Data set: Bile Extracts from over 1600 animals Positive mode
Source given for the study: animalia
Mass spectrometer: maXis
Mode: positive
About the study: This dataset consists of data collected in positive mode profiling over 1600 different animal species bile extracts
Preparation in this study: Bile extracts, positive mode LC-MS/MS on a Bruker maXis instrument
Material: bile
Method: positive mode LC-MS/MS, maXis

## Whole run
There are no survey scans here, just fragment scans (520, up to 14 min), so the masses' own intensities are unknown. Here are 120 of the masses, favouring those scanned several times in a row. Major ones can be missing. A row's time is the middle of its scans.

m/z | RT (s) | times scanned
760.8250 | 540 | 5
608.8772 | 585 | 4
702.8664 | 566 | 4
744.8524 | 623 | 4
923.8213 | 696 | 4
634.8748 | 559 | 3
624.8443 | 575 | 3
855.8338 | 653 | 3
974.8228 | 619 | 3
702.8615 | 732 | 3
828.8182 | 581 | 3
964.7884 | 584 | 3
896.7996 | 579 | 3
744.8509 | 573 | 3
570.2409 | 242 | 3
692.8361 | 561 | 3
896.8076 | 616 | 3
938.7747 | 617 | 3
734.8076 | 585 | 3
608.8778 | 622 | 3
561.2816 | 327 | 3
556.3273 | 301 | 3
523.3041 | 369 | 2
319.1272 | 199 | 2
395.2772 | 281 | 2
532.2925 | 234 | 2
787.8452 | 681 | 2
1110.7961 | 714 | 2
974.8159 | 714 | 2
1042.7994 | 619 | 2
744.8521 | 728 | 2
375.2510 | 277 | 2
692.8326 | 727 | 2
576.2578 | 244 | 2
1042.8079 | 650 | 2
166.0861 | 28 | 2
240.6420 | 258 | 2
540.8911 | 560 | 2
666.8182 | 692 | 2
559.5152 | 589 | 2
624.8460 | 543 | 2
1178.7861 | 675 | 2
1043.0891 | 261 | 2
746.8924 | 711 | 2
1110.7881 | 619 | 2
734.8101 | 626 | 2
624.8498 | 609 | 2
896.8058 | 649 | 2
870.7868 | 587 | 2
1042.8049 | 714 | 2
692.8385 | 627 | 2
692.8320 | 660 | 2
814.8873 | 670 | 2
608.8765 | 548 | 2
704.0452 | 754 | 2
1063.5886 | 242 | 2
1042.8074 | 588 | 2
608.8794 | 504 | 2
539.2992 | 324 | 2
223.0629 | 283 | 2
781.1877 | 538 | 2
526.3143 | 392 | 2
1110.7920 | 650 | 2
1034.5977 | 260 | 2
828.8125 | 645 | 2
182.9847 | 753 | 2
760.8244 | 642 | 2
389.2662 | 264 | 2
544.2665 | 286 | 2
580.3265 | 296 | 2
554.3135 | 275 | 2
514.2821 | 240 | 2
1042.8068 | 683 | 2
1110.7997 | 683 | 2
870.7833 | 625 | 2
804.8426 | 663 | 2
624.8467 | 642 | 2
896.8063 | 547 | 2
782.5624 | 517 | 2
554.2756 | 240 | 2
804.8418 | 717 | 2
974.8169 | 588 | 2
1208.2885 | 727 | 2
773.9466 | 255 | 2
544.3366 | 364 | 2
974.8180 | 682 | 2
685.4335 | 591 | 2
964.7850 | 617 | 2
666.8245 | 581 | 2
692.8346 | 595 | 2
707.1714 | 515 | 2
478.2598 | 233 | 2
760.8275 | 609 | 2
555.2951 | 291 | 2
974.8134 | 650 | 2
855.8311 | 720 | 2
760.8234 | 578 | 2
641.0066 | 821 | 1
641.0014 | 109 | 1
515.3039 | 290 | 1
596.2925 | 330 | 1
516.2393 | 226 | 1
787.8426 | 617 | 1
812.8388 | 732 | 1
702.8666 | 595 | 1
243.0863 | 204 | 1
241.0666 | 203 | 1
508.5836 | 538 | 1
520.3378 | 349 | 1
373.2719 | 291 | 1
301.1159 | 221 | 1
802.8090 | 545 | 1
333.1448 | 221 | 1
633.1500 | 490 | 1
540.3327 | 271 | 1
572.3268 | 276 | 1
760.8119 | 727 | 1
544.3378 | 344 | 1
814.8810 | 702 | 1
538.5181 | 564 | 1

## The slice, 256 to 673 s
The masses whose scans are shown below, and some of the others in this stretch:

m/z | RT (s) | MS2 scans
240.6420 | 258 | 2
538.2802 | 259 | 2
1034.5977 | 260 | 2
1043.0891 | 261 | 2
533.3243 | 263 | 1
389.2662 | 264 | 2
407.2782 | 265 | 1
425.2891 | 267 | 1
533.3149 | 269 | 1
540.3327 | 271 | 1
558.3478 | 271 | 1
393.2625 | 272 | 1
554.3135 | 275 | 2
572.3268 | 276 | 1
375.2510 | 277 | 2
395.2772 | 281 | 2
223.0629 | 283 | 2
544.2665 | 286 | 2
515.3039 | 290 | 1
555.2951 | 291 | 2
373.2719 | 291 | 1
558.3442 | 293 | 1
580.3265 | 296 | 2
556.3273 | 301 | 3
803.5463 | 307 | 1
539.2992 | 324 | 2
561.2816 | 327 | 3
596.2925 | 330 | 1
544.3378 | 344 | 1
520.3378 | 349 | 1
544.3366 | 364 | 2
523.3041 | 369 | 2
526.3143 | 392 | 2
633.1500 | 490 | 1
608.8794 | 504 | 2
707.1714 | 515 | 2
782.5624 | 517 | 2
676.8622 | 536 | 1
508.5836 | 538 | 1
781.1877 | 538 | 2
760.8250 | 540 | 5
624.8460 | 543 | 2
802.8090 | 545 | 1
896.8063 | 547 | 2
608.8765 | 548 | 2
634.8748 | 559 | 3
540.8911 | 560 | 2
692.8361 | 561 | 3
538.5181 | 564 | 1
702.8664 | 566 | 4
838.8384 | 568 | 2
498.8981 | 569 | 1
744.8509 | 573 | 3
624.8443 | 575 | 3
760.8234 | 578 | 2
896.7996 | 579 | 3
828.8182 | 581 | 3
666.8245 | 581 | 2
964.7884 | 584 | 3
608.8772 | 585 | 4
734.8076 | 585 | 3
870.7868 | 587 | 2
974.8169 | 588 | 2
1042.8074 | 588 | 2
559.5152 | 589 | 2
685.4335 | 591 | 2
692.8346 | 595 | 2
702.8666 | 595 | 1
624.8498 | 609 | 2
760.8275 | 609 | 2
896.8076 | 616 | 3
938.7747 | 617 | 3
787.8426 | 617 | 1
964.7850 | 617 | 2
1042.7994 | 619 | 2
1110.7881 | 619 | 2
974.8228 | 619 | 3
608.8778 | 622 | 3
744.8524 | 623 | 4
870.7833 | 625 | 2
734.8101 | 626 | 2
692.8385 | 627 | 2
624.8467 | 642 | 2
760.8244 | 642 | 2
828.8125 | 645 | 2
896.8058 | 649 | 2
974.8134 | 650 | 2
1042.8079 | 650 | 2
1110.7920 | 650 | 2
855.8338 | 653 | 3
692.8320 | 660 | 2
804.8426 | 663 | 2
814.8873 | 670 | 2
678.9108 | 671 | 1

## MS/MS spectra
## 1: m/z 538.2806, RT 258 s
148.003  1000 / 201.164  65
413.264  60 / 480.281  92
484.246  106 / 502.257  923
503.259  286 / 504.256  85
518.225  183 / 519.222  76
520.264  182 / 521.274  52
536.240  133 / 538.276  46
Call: Composition C26H45NNaO7S+; not identified further. Confidence 1.00.
Peak formulas, by exact mass: 201.164 = C15H21+; 480.281 = C26H42NO5S+; 520.264 = C26H43NNaO6S+; 538.276 = C26H45NNaO7S+ (precursor)

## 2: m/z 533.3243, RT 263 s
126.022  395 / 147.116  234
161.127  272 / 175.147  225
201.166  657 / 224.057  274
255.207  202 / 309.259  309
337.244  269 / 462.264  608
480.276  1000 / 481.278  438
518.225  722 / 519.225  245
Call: [M+NH4]+ of C26H45NO7S; best candidate, uncertain: CC(CC(O)C(=O)NCCS(=O)(=O)O)C1CCC2C3C(O)CC4CC(O)CCC4(C)C3CCC12C. Confidence 0.57.
Structure candidates for C26H45NO7S [M+NH4]+, most likely first: 0.57 CC(CC(O)C(=O)NCCS(=O)(=O)O)C1CCC2C3C(O)CC4CC(O)CCC4(C)C3CCC12C; 0.03 CC(O)(CCC(=O)NCCS(=O)(=O)O)C1CCC2C3C(O)CC4CC(O)CCC4(C)C3CCC21C (in silico); 0.40 something else
Peak formulas, by exact mass: 126.022 = C2H8NO3S+; 147.116 = C11H15+; 161.127 = C7H17N2O2+; 175.147 = C13H19+; 201.166 = C12H25S+; 255.207 = C14H27N2O2+; 462.264 = C26H40NO4S+; 480.276 = C26H42NO5S+

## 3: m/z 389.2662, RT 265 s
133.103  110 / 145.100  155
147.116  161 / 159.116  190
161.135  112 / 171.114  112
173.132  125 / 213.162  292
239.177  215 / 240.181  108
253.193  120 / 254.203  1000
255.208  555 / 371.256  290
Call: Composition C24H37O4+; not identified further. This scan alone may not settle the call. Confidence 0.98.
Peak formulas, by exact mass: 145.100 = C11H13+; 147.116 = C11H15+; 159.116 = C12H15+; 173.132 = C13H17+; 213.162 = C16H21+; 239.177 = C18H23+; 253.193 = C19H25+; 255.208 = C19H27+; 371.256 = C24H35O3+

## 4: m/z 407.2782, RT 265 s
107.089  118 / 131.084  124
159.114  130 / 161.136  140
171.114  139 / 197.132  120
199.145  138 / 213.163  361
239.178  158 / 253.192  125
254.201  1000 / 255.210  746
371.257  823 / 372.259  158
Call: Composition C24H39O5+; not identified further. Confidence 0.99.
Peak formulas, by exact mass: 131.084 = C10H11+; 197.132 = C15H17+; 199.145 = C15H19+; 213.163 = C16H21+; 255.210 = C19H27+; 371.257 = C24H35O3+

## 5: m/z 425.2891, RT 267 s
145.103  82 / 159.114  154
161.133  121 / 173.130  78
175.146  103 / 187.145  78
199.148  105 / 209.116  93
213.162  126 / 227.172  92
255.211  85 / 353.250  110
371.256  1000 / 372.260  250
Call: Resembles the [M+H]+ spectrum of Cygnocholic acid (CC(CCC(=O)O)C1CC(O)C2C3C(O)CC4CC(O)CCC4(C)C3CCC12C, m/z 409.2949); the precursor differs by +O. So [M+H]+ of C24H40O6. Suggests an extra oxygen (hydroxylated or oxidized form). The link is tentative.
Peak formulas, by exact mass: 161.133 = C12H17+; 173.130 = C13H17+; 175.146 = C13H19+; 199.148 = C15H19+; 209.116 = C12H17O3+; 213.162 = C16H21+; 353.250 = C24H33O2+; 371.256 = C24H35O3+

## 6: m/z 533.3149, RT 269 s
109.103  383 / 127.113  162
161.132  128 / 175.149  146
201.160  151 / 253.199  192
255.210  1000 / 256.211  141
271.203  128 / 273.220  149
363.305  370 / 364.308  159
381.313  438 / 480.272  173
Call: Likely formula C27H48O8S ([M+H]+, ion C27H49O8S+). This scan alone may not settle the call. Confidence 0.85.
Peak formulas, by exact mass: 109.103 = C8H13+; 161.132 = C12H17+; 175.149 = C13H19+; 253.199 = C16H29S+; 255.210 = C19H27+; 271.203 = C19H27O+; 273.220 = C19H29O+; 363.305 = C24H43S+; 381.313 = C24H45OS+

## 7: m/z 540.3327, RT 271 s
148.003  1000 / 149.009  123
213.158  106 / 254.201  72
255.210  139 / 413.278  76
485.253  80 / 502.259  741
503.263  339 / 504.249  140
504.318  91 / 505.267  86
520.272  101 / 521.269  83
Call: Ion formula probably C29H50NO6S+. This scan alone may not settle the call. Some main peaks are unassigned, so the spectrum may be mixed.

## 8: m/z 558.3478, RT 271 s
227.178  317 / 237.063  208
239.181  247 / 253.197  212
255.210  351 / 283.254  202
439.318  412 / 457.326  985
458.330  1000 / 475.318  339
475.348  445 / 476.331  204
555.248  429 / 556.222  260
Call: Ion formula probably C29H52NO7S+. This scan alone may not settle the call. Confidence 0.56.
Structure candidates for C29H51NO7S [M+H]+, most likely first: 0.14 CC(CCCC(C)C1CCC2C3C(O)CC4CC(O)CCC4(C)C3CC(O)C12C)C(=O)NCCS(=O)(=O)O; 0.03 CC(CCCC(C)C1C(O)CC2C3C(O)CC4CC(O)CCC4(C)C3CCC21C)C(=O)NCCS(=O)(=O)O (in silico); 0.03 CC(CCCC(C)C1CCC2C3C(O)CC4CC(O)CC(O)C4(C)C3CCC12C)C(=O)NCCS(=O)(=O)O; 0.80 something else
Peak formulas, by exact mass: 227.178 = C17H23+; 255.210 = C19H27+; 439.318 = C26H47O3S+; 457.326 = C29H45O4+; 475.348 = C26H51O5S+

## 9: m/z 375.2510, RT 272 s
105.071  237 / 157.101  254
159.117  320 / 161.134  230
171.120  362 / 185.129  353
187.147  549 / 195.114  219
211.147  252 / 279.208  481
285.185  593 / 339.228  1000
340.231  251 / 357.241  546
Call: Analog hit: 1beta-Hydroxycholic acid | CC(CCC(=O)O)C1CCC2C3C(O)CC4CC(O)CC(O)C4(C)C3CC(O)C12C | [M+H-2H2O]+ | delta -14.0157 | -CH2. That gives C23H35O4+. Treat the relationship as a lead only.
Peak formulas, by exact mass: 105.071 = C8H9+; 157.101 = C12H13+; 159.117 = C12H15+; 187.147 = C14H19+; 195.114 = C15H15+; 211.147 = C16H19+; 285.185 = C19H25O2+; 339.228 = C23H31O2+; 357.241 = C23H33O3+

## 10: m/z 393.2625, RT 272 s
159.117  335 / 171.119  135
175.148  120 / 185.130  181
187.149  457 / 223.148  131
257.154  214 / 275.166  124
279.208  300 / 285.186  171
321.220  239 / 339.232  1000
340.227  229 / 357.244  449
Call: Likely formula C23H36O5 ([M+H]+, ion C23H37O5+). Confidence 0.88.
Structure candidates for C23H36O5 [M+H]+, most likely first: 0.43 CC(CC(=O)O)C1CCC2C3C(=O)CC4CC(O)CCC4(C)C3CC(O)C12C; 0.06 20,22-dihydrodigoxigenin, CC12CCC(O)CC1CCC1C2CC(O)C2(C)C(C3COC(=O)C3)CCC12O; 0.51 something else
Peak formulas, by exact mass: 159.117 = C12H15+; 175.148 = C13H19+; 185.130 = C14H17+; 187.149 = C14H19+; 275.166 = C17H23O3+; 279.208 = C21H27+; 321.220 = C23H29O+; 339.232 = C23H31O2+; 357.244 = C23H33O3+

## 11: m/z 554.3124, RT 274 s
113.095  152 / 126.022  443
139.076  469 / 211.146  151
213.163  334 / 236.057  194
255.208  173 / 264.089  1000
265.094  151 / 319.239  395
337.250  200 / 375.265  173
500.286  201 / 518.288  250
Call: Composition C29H48NO7S+; not identified further. Confidence 0.98. Likely class: Steroids and steroid derivatives.
Peak formulas, by exact mass: 113.095 = C7H13O+; 126.022 = C2H8NO3S+; 139.076 = C8H11O2+; 211.146 = C16H19+; 213.163 = C16H21+; 255.208 = C19H27+; 337.250 = C24H33O+; 375.265 = C27H35O+; 500.286 = C29H42NO4S+; 518.288 = C29H44NO5S+

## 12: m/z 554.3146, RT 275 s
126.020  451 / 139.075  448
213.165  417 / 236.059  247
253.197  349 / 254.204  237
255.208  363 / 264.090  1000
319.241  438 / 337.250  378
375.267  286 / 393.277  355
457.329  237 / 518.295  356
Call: Composition C29H48NO7S+; not identified further. Confidence 0.98. Likely class: Steroids and steroid derivatives.
Peak formulas, by exact mass: 126.020 = C2H8NO3S+; 139.075 = C8H11O2+; 236.059 = C8H14NO5S+; 255.208 = C19H27+; 264.090 = C10H18NO5S+; 319.241 = C21H35S+; 337.250 = C24H33O+; 457.329 = C29H45O4+; 518.295 = C29H44NO5S+

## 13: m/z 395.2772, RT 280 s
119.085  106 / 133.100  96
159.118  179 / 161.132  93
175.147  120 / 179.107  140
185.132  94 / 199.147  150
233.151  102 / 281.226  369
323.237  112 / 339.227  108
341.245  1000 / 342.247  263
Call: Likely Norcholic acid, CC(CC(=O)O)C1CCC2C3C(O)CC4CC(O)CCC4(C)C3CC(O)C12C or a close isomer (C23H38O5, [M+H]+). Confidence 0.78.
Structure candidates for C23H38O5 [M+H]+, most likely first: 0.27 Norcholic acid, CC(CC(=O)O)C1CCC2C3C(O)CC4CC(O)CCC4(C)C3CC(O)C12C; 0.20 Noravicholic acid, CC(CC(=O)O)C1C(O)CC2C3C(O)CC4CC(O)CCC4(C)C3CCC21C; 0.07 Norhyocholic acid, CC(CC(=O)O)C1CCC2C3C(O)C(O)C4CC(O)CCC4(C)C3CCC12C; 0.46 something else
Peak formulas, by exact mass: 119.085 = C9H11+; 133.100 = C10H13+; 159.118 = C12H15+; 161.132 = C12H17+; 175.147 = C13H19+; 179.107 = C11H15O2+; 185.132 = C14H17+; 199.147 = C15H19+; 233.151 = C15H21O2+; 281.226 = C21H29+; 323.237 = C23H31O+; 341.245 = C23H33O2+

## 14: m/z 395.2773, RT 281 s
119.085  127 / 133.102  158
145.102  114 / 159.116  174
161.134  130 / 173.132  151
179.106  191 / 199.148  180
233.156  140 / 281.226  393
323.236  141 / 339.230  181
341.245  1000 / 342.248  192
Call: Likely Norcholic acid, CC(CC(=O)O)C1CCC2C3C(O)CC4CC(O)CCC4(C)C3CC(O)C12C or a close isomer (C23H38O5, [M+H]+). Confidence 0.77.
Structure candidates for C23H38O5 [M+H]+, most likely first: 0.26 Norcholic acid, CC(CC(=O)O)C1CCC2C3C(O)CC4CC(O)CCC4(C)C3CC(O)C12C; 0.20 Noravicholic acid, CC(CC(=O)O)C1C(O)CC2C3C(O)CC4CC(O)CCC4(C)C3CCC21C; 0.07 Norhyocholic acid, CC(CC(=O)O)C1CCC2C3C(O)C(O)C4CC(O)CCC4(C)C3CCC12C; 0.47 something else
Peak formulas, by exact mass: 119.085 = C9H11+; 133.102 = C10H13+; 145.102 = C11H13+; 159.116 = C12H15+; 161.134 = C12H17+; 173.132 = C13H17+; 179.106 = C11H15O2+; 199.148 = C15H19+; 233.156 = C15H21O2+; 281.226 = C21H29+; 323.236 = C23H31O+; 341.245 = C23H33O2+

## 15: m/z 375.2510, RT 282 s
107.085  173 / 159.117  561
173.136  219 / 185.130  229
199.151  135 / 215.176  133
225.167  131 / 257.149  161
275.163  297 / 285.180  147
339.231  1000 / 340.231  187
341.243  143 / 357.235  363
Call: Likely formula C23H34O4 ([M+H]+, ion C23H35O4+). Some main peaks are unassigned, so the spectrum may be mixed.

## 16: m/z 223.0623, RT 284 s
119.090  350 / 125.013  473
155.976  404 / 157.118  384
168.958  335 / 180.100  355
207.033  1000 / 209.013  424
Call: Likely siloxane background ion. This scan alone may not settle the call. Confidence 0.93.

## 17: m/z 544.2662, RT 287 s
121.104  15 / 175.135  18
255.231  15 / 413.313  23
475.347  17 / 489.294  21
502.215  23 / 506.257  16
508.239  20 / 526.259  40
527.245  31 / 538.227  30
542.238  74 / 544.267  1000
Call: Mass differences fit H2O to 526.259, C3H6 to 502.215. Formula: undetermined. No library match.

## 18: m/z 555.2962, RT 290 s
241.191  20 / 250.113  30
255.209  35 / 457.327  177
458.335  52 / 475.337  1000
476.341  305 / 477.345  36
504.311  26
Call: Likely formula C27H48O8S ([M+Na]+, ion C27H48NaO8S+). Confidence 0.98.
Peak formulas, by exact mass: 457.327 = C27H46NaO4+; 475.337 = C27H48NaO5+

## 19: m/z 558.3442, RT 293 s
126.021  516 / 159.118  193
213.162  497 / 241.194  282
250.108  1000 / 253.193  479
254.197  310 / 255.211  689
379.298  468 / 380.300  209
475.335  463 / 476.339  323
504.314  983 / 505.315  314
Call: [M+H]+ of C29H51NO7S; a weak lead is CC(CCCC(C)C1CCC2C3C(O)CC4CC(O)CCC4(C)C3CC(O)C12C)C(=O)NCCS(=O)(=O)O or something close to it. Confidence 0.51.
Structure candidates for C29H51NO7S [M+H]+, most likely first: 0.27 CC(CCCC(C)C1CCC2C3C(O)CC4CC(O)CCC4(C)C3CC(O)C12C)C(=O)NCCS(=O)(=O)O; 0.06 CC(CCCC(C)C1C(O)CC2C3C(O)CC4CC(O)CCC4(C)C3CCC21C)C(=O)NCCS(=O)(=O)O (in silico); 0.05 CC(CCCC(C)C1CCC2C3C(O)CC4CC(O)CC(O)C4(C)C3CCC12C)C(=O)NCCS(=O)(=O)O; 0.62 something else
Peak formulas, by exact mass: 126.021 = C2H8NO3S+; 159.118 = C12H15+; 213.162 = C16H21+; 241.194 = C18H25+; 253.193 = C19H25+; 504.314 = C29H46NO4S+

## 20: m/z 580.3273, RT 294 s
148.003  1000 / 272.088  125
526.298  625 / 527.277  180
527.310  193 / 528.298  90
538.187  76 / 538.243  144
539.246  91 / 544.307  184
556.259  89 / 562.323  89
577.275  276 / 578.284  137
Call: Appears at about the same time as scan 19, and the two masses fit one molecule, C29H51NO7S, as [M+H]+ there and [M+Na]+ here. So this ion is probably C29H51NNaO7S+.

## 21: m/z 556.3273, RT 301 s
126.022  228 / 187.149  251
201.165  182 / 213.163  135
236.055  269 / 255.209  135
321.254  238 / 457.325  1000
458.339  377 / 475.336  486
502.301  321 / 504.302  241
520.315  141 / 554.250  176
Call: Ion formula probably C29H50NO7S+. Confidence 0.54.
Peak formulas, by exact mass: 126.022 = C2H8NO3S+; 213.163 = C16H21+; 255.209 = C19H27+; 457.325 = C29H45O4+; 475.336 = C29H47O5+; 502.301 = C29H44NO4S+; 504.302 = C25H46NO7S+

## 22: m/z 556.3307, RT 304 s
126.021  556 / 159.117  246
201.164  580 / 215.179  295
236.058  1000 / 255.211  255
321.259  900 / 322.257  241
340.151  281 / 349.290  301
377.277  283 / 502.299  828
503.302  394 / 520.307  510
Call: Composition C29H50NO7S+; not identified further. This scan alone may not settle the call. Confidence 0.98.
Peak formulas, by exact mass: 126.021 = C2H8NO3S+; 159.117 = C12H15+; 201.164 = C15H21+; 215.179 = C16H23+; 236.058 = C8H14NO5S+; 502.299 = C29H44NO4S+; 520.307 = C29H46NO5S+

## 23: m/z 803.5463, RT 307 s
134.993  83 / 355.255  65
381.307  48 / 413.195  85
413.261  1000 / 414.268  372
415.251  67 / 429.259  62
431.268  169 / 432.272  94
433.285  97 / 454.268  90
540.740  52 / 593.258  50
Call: Ion formula probably C48H76NaO8+. Confidence 0.66.
Peak formulas, by exact mass: 134.993 = C3H3O6+; 413.261 = C24H38NaO4+; 415.251 = C25H35O5+

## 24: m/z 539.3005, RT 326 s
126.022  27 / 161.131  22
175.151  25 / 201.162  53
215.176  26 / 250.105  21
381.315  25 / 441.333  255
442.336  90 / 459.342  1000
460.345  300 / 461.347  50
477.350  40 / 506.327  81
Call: Level 3: related to the [M+Na]+ ion of a known compound, CC(CCCC(C)(O)COS(=O)(=O)O)C1CCC2C3C(O)CC4CC(O)CCC4(C)C3CC(O)C12C, with -O (-15.9949 Da). Formula C27H48O7S, [M+Na]+. Likely change: one oxygen fewer (a deoxy form). The formula is firmer than the structure.
Peak formulas, by exact mass: 441.333 = C27H46NaO3+; 459.342 = C27H48NaO4+

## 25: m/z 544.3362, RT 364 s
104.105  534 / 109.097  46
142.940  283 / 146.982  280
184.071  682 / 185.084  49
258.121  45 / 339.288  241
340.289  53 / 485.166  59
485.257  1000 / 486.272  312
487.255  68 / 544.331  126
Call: Likely formula C26H52NO7P ([M+Na]+, ion C26H52NNaO7P+). Confidence 0.97.
Peak formulas, by exact mass: 104.105 = C5H14NO+; 146.982 = C2H5NaO4P+; 258.121 = C10H22NNaO3P+; 485.257 = C23H43NaO7P+; 544.331 = C26H52NNaO7P+ (precursor)

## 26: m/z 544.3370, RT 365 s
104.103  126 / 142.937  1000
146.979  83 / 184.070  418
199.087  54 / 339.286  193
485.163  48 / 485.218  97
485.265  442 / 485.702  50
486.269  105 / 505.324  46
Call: Ion formula probably C28H51NO7P+. Some main peaks are unassigned, so the spectrum may be mixed.

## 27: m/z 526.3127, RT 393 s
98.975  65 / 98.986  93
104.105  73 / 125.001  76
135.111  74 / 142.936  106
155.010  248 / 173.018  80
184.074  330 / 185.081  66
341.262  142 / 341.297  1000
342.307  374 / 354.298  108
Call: Tentatively the lipid LPS 18:0 (C24H48NO9P, [M+H]+). Confidence 0.55.
Peak formulas, by exact mass: 104.105 = C5H14NO+; 125.001 = C2H6O4P+; 155.010 = C3H8O5P+; 185.081 = C9H13O4+; 354.298 = C21H40NO3+

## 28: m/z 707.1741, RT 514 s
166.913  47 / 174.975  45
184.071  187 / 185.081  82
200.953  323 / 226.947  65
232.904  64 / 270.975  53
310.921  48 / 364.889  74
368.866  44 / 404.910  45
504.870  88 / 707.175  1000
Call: Likely siloxane background ion. This scan alone may not settle the call. Confidence 0.86.

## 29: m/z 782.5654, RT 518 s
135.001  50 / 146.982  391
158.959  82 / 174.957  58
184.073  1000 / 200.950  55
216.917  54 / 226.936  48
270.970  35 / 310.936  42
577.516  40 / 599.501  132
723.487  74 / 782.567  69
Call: Composition C42H82NNaO8P+; not identified further. Confidence 0.97.
Peak formulas, by exact mass: 723.487 = C39H73NaO8P+; 782.567 = C42H82NNaO8P+ (precursor)

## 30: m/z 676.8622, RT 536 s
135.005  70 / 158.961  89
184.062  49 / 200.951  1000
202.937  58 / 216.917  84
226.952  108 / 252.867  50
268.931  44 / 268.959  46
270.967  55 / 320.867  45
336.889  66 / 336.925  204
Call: Likely inorganic or metal-containing ion. Confidence 0.80.

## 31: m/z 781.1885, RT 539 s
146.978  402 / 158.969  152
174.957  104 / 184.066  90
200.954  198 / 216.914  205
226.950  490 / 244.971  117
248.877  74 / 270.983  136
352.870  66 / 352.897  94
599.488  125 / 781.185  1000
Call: Likely siloxane background ion. This scan alone may not settle the call. Confidence 0.91.

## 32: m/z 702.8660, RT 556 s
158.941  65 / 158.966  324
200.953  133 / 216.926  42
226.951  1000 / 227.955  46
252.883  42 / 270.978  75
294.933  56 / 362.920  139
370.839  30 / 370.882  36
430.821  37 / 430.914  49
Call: Likely salt cluster ion. Confidence 0.64.

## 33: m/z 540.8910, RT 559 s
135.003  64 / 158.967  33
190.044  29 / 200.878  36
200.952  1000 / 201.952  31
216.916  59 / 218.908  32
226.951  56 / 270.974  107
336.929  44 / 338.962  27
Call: Likely inorganic or metal-containing ion. Confidence 0.80.

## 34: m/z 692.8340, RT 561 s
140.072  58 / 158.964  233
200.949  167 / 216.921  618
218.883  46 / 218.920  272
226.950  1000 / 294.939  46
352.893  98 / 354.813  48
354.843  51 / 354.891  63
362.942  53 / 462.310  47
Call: Likely inorganic or metal-containing ion. Confidence 0.80.

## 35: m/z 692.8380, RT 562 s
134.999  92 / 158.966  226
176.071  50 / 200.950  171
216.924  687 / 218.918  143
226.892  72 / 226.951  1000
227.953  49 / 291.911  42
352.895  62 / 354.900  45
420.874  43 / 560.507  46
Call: Likely inorganic or metal-containing ion. Confidence 0.80.

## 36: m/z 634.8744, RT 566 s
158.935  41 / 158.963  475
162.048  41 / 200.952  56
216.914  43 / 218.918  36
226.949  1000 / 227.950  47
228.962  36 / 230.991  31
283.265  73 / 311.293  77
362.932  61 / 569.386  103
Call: Likely salt cluster ion. Confidence 0.80.

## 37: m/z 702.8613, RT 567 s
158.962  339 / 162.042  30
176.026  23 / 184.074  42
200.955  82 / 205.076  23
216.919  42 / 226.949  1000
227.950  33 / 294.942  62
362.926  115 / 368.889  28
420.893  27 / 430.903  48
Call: Likely salt cluster ion. Confidence 0.82.

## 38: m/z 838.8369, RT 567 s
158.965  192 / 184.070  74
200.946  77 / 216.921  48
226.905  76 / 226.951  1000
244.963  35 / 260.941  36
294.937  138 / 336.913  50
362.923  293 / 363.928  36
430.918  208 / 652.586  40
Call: Likely salt cluster ion. Confidence 0.89.

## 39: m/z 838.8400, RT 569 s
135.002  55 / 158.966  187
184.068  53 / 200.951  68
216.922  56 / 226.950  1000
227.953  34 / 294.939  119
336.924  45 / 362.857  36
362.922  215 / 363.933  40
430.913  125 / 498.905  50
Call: Likely salt cluster ion. Confidence 0.89.

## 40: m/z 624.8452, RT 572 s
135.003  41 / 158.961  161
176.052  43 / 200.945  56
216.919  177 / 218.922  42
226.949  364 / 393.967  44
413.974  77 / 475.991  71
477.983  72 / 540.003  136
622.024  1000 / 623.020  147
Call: Likely inorganic or metal-containing ion. This scan alone may not settle the call. Confidence 0.74.

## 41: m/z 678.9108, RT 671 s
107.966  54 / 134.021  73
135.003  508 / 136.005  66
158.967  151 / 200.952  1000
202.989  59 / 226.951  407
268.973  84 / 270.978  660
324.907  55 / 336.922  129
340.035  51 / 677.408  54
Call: Likely inorganic or metal-containing ion. Confidence 0.80.

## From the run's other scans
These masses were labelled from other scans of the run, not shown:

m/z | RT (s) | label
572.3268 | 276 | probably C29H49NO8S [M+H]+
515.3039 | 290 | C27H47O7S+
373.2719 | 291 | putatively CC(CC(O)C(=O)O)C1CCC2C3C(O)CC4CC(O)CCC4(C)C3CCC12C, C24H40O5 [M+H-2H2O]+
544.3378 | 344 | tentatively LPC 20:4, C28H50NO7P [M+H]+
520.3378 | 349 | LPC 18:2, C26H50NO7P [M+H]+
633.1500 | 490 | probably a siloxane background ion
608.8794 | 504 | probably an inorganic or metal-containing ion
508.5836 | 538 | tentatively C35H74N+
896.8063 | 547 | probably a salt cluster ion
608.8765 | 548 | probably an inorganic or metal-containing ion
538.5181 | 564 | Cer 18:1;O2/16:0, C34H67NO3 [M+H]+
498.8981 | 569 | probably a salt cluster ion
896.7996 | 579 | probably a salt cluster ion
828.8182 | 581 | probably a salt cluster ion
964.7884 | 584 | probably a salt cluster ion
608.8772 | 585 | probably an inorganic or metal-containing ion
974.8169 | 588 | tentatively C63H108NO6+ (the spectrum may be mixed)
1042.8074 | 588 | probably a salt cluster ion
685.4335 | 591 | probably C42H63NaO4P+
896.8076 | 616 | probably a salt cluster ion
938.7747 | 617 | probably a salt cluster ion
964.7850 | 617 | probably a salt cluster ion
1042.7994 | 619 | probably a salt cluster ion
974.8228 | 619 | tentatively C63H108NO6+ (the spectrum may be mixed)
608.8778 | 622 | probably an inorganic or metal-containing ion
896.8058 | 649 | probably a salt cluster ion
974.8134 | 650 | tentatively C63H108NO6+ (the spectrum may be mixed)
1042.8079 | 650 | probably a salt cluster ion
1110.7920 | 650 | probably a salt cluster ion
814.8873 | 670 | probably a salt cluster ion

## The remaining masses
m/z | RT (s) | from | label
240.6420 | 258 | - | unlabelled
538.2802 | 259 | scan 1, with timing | probably [M+Na]+ of the molecule that gives 533.3243 (C26H45NO7S)
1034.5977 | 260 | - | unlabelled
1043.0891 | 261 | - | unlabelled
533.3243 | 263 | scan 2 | tentatively CC(CC(O)C(=O)NCCS(=O)(=O)O)C1CCC2C3C(O)CC4CC(O)CCC4(C)C3CCC12C, C26H45NO7S [M+NH4]+
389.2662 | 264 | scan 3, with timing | probably [M+H-2H2O]+ of the molecule that gives 425.2891 (C24H40O6)
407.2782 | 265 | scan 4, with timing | probably [M+H-H2O]+ of the molecule that gives 425.2891 (C24H40O6)
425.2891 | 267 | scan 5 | probably C24H40O6 [M+H]+
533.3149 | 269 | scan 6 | probably C27H48O8S [M+H]+
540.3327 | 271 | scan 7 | tentatively C29H50NO6S+ (the spectrum may be mixed)
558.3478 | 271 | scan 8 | tentatively C29H52NO7S+
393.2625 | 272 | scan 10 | probably C23H36O5 [M+H]+
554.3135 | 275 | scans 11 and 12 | C29H48NO7S+
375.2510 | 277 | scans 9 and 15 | probably C23H34O4 [M+H]+ (the spectrum may be mixed)
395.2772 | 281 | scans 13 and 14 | likely Norcholic acid or an isomer, C23H38O5 [M+H]+
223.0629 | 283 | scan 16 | probably a siloxane background ion
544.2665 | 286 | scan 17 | unlabelled
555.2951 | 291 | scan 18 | probably C27H48O8S [M+Na]+
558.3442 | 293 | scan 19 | tentatively CC(CCCC(C)C1CCC2C3C(O)CC4CC(O)CCC4(C)C3CC(O)C12C)C(=O)NCCS(=O)(=O)O or an isomer, C29H51NO7S [M+H]+
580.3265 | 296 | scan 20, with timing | probably [M+Na]+ of the molecule that gives 558.3442 (C29H51NO7S)
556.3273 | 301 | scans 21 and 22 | tentatively C29H50NO7S+
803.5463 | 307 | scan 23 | tentatively C48H76NaO8+
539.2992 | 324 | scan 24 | probably C27H48O7S [M+Na]+
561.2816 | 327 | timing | probably [M+2Na-H]+ of the molecule that gives 539.2992 (C27H48O7S)
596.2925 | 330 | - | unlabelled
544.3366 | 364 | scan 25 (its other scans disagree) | probably C26H52NO7P [M+Na]+
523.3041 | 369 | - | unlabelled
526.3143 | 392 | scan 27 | tentatively LPS 18:0, C24H48NO9P [M+H]+
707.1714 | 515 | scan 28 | probably a siloxane background ion
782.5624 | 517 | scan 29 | C42H82NNaO8P+
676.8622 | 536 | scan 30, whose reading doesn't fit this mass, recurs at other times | unlabelled (perhaps background, or a peak's tail)
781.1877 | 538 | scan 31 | probably a siloxane background ion
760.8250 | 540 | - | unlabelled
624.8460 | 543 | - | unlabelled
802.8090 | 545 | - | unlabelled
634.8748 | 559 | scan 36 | probably a salt cluster ion
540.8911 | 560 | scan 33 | probably an inorganic or metal-containing ion
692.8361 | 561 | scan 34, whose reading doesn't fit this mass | unlabelled
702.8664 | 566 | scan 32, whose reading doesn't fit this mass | unlabelled
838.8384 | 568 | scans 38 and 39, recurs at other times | probably a salt cluster ion (perhaps background, or a peak's tail)
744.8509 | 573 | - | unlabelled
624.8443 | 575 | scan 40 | probably an inorganic or metal-containing ion
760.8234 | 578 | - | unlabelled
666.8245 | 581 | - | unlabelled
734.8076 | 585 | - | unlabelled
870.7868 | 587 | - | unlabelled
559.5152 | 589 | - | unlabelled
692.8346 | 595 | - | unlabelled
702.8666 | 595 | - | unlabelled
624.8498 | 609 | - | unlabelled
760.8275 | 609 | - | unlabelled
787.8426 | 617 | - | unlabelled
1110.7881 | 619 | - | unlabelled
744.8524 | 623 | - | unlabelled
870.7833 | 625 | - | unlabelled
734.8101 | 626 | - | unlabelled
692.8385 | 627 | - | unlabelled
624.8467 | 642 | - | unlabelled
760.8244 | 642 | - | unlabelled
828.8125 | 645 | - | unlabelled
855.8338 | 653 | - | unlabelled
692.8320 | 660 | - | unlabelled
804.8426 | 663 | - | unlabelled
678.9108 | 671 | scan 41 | probably an inorganic or metal-containing ion

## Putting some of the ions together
- At 263 s, 2 masses probably come from one molecule, tentatively CC(CC(O)C(=O)NCCS(=O)(=O)O)C1CCC2C3C(O)CC4CC(O)CCC4(C)C3CCC12C (C26H45NO7S): 533.3243 [M+NH4]+ and 538.2802 [M+Na]+.
- At 267 s, 3 masses probably come from one molecule, C24H40O6: 425.2891 [M+H]+, 407.2782 [M+H-H2O]+ and 389.2662 [M+H-2H2O]+.
- At 293 s, 2 masses probably come from one molecule, tentatively CC(CCCC(C)C1CCC2C3C(O)CC4CC(O)CCC4(C)C3CC(O)C12C)C(=O)NCCS(=O)(=O)O or an isomer (C29H51NO7S): 558.3442 [M+H]+ and 580.3265 [M+Na]+.
- At 324 s, 2 masses probably come from one molecule, C27H48O7S: 539.2992 [M+Na]+ and 561.2816 [M+2Na-H]+.